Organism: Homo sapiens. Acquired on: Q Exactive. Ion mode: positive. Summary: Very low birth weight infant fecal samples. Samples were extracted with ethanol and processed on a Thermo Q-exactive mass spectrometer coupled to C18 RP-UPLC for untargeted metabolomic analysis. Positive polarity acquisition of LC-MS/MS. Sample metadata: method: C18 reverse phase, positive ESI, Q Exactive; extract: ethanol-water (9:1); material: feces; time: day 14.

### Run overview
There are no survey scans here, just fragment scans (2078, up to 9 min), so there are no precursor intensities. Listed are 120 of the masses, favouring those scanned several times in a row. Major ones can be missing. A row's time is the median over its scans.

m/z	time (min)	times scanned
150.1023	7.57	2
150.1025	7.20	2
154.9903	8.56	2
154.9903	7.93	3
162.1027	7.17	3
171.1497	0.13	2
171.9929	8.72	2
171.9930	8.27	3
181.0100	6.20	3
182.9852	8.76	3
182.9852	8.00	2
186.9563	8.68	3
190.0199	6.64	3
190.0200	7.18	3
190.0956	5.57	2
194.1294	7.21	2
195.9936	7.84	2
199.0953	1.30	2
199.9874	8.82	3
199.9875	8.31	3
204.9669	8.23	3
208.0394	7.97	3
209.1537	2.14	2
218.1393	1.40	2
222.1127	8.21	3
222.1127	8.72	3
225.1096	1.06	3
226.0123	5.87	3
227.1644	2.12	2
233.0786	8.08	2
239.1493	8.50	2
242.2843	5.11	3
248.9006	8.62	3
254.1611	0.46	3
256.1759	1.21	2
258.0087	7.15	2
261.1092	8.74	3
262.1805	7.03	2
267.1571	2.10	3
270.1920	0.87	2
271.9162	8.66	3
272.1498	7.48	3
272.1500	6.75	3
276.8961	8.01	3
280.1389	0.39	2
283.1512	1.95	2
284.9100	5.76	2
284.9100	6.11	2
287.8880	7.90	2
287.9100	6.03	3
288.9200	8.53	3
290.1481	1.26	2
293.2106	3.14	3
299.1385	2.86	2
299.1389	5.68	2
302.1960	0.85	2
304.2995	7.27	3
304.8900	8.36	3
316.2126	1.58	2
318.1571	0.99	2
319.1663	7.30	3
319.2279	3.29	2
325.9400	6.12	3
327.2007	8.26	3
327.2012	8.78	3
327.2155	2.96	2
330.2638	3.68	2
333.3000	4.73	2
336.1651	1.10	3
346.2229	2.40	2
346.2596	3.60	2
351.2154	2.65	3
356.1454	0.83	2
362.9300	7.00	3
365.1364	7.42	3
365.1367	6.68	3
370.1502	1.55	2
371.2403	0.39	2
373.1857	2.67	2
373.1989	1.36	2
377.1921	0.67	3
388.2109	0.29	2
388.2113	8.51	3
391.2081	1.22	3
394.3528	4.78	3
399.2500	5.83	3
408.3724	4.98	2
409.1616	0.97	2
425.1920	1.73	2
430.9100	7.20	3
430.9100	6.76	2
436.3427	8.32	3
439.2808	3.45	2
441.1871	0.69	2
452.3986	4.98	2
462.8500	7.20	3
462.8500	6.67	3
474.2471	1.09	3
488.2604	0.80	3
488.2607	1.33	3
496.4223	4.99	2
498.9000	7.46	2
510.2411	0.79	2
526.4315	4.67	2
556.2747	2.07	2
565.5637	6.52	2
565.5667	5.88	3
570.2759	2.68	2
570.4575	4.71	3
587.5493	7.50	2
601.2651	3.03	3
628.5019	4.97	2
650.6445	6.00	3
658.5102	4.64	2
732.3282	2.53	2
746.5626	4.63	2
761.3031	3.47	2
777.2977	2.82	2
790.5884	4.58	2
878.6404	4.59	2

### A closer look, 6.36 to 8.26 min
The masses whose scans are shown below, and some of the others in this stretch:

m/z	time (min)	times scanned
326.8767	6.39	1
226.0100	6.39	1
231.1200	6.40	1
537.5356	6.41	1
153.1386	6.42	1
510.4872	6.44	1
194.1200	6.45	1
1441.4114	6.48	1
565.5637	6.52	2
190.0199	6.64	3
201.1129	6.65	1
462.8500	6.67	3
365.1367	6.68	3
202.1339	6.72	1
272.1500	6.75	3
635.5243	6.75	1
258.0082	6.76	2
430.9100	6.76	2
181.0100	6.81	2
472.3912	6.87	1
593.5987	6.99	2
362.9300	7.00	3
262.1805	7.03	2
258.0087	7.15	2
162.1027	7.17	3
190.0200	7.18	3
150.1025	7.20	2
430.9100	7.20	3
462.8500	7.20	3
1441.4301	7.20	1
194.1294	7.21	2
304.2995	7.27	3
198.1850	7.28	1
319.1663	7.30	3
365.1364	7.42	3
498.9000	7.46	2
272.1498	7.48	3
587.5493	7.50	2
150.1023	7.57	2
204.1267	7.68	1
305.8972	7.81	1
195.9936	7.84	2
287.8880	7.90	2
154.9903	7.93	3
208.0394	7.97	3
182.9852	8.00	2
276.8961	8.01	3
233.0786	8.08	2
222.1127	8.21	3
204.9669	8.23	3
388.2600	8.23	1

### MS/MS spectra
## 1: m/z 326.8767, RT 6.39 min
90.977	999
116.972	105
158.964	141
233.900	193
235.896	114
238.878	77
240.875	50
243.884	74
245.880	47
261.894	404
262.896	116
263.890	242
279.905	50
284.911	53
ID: Likely inorganic or metal-containing ion.

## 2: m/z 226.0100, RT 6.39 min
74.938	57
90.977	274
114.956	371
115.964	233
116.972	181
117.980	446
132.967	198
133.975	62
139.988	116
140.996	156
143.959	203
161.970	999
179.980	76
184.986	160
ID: Likely inorganic or metal-containing ion.

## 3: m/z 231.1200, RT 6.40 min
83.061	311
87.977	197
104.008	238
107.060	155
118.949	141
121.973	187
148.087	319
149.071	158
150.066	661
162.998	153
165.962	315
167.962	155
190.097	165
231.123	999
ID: Small ions: 107.060 C6H7N2+, 83.061 C4H7N2+.

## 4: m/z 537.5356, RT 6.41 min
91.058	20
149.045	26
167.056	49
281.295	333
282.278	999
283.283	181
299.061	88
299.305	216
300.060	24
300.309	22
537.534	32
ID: Tentatively N-[2-(hexadecanoylamino)ethyl]hexadecanamide, CCCCCCCCCCCCCCCC(=O)NCCNC(=O)CCCCCCCCCCCCCCC or a related isomer (C34H68N2O2, [M+H]+). Likely class: Fatty Acyls. A better scan would help confirm this.
Fragment ions: m/z 281.295 C18H37N2+; m/z 282.278 C18H36NO+; m/z 299.305 C18H39N2O+; m/z 537.534 precursor

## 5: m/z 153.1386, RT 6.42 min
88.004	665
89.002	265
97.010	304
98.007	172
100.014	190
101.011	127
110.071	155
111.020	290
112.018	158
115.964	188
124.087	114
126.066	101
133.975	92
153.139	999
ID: Best ion formula, uncertain: C9H17N2+. A better scan would help confirm this. Some main peaks are unassigned, so the spectrum may be mixed.

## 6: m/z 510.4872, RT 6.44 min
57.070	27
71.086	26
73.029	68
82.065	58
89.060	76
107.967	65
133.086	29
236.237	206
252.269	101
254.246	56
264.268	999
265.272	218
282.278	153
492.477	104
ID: [M+H]+ of Cer 18:1;O2/14:0, C32H63NO3 (rule-based lipid annotation).
Fragment ions: m/z 73.029 C3H5O2+; m/z 82.065 C5H8N+; m/z 236.237 C16H30N+; m/z 252.269 C17H34N+; m/z 264.268 C18H34N+; m/z 282.278 C18H36NO+; m/z 492.477 C32H62NO2+

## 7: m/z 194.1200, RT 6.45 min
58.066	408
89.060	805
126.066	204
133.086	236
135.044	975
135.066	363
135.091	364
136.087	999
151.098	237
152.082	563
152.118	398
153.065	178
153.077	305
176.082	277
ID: Small ions: 89.060 C4H9O2+, 58.066 C3H8N+. Possible markers: 89.060 (polyethylene glycol unit).

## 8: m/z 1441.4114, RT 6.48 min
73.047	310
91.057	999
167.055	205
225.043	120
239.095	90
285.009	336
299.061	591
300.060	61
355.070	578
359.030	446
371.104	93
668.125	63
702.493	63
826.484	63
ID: Likely siloxane background ion.

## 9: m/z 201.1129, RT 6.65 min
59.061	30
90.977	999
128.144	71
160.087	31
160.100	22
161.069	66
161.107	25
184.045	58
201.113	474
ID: Best ion formula, uncertain: C11H13N4+. This spectrum alone may not be enough to confirm it. Some main peaks are unassigned, so the spectrum may be mixed.

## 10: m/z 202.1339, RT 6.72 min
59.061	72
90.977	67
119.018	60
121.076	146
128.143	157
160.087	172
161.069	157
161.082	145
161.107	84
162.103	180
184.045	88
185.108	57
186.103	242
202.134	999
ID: Best ion formula, uncertain: C12H16N3+.
Fragment ions: m/z 59.061 C2H7N2+; m/z 121.076 C7H9N2+; m/z 160.087 C9H10N3+; m/z 161.107 C10H13N2+; m/z 162.103 C9H12N3+; m/z 185.108 C12H13N2+; m/z 186.103 C11H12N3+; m/z 202.134 precursor

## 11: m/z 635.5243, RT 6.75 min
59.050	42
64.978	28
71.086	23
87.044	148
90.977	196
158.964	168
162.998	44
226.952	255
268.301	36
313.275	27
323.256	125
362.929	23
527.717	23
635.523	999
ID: Best ion formula, uncertain: C39H71O6+. A better scan would help confirm this.

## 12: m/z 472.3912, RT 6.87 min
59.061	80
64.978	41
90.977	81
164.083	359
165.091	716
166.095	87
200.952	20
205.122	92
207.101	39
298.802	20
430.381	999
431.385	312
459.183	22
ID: Neutral losses: C2H2O to 430.381. Small ions: 59.061 C2H7N2+. Tentative formulas, best first: C27H55NO3P+, score 0.20.

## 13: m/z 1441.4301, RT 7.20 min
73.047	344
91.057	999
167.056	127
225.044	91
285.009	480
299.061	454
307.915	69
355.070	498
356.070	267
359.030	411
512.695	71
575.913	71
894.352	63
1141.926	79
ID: Likely siloxane background ion.

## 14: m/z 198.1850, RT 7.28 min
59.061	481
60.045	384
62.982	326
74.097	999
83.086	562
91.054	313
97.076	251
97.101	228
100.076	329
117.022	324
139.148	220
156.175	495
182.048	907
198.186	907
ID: Likely formula C12H23NO ([M+H]+, ion C12H24NO+).
Fragment ions: m/z 60.045 C2H6NO+; m/z 74.097 C4H12N+; m/z 83.086 C6H11+; m/z 91.054 C7H7+; m/z 97.101 C7H13+; m/z 100.076 C5H10NO+; m/z 139.148 C10H19+; m/z 156.175 C10H22N+; m/z 198.186 precursor
Ranked candidates for C12H23NO [M+H]+: N-dec-9-enylacetamide, C=CCCCCCCCCNC(C)=O, p=16%; not listed, p=84%

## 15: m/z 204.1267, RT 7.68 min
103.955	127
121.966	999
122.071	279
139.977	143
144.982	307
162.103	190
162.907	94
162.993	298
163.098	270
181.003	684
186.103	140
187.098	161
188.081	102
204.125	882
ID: Unassigned.

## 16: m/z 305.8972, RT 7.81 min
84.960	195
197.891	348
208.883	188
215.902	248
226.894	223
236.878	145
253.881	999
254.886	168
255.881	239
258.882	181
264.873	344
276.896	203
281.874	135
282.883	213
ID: Likely inorganic or metal-containing ion.

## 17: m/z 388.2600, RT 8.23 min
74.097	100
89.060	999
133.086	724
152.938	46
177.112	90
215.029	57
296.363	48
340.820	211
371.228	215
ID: Small ions: 89.060 C4H9O2+, 74.097 C4H12N+. Possible markers: 89.060 (polyethylene glycol unit). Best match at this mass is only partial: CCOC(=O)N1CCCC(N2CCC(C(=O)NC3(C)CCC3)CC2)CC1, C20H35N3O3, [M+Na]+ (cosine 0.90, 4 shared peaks).

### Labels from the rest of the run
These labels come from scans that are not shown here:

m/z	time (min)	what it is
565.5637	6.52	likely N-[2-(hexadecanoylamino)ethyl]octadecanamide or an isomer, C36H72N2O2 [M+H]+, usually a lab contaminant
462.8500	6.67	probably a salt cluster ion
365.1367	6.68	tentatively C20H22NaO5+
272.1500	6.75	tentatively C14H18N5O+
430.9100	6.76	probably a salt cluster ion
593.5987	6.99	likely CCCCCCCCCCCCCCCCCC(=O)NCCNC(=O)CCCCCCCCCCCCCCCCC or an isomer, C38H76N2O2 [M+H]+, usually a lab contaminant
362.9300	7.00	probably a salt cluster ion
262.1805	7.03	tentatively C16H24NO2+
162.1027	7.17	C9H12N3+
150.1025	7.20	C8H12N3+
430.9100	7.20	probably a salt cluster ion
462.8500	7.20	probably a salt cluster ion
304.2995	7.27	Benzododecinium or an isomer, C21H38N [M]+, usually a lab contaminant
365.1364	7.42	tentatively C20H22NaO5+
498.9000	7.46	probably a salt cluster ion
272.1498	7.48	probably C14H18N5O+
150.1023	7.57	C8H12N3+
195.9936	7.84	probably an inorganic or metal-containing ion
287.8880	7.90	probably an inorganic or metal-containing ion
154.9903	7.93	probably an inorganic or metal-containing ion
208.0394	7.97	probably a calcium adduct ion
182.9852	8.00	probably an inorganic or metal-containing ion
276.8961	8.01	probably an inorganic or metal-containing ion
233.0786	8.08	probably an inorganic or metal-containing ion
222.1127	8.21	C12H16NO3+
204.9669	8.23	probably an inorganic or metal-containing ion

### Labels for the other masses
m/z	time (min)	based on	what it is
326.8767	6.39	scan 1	probably an inorganic or metal-containing ion
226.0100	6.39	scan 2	probably an inorganic or metal-containing ion
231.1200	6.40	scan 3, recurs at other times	no label (perhaps background, or a peak's tail)
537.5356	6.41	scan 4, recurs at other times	tentatively N-[2-(hexadecanoylamino)ethyl]hexadecanamide or an isomer, C34H68N2O2 [M+H]+, usually a lab contaminant (perhaps background, or a peak's tail)
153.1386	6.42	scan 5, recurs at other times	tentatively C9H17N2+ (the spectrum may be mixed) (perhaps background, or a peak's tail)
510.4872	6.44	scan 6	Cer 18:1;O2/14:0, C32H63NO3 [M+H]+
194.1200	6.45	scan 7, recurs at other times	no label (perhaps background, or a peak's tail)
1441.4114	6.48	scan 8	probably a siloxane background ion
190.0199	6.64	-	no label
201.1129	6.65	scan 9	tentatively C11H13N4+ (the spectrum may be mixed)
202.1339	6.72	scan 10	tentatively C12H16N3+
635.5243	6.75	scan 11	tentatively C39H71O6+
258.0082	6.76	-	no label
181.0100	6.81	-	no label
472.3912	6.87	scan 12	no label
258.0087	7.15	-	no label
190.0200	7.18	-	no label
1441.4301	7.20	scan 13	probably a siloxane background ion
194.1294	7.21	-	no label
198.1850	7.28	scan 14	probably C12H23NO [M+H]+
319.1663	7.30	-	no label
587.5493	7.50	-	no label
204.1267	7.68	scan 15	no label
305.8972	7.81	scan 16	probably an inorganic or metal-containing ion
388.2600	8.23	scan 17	no label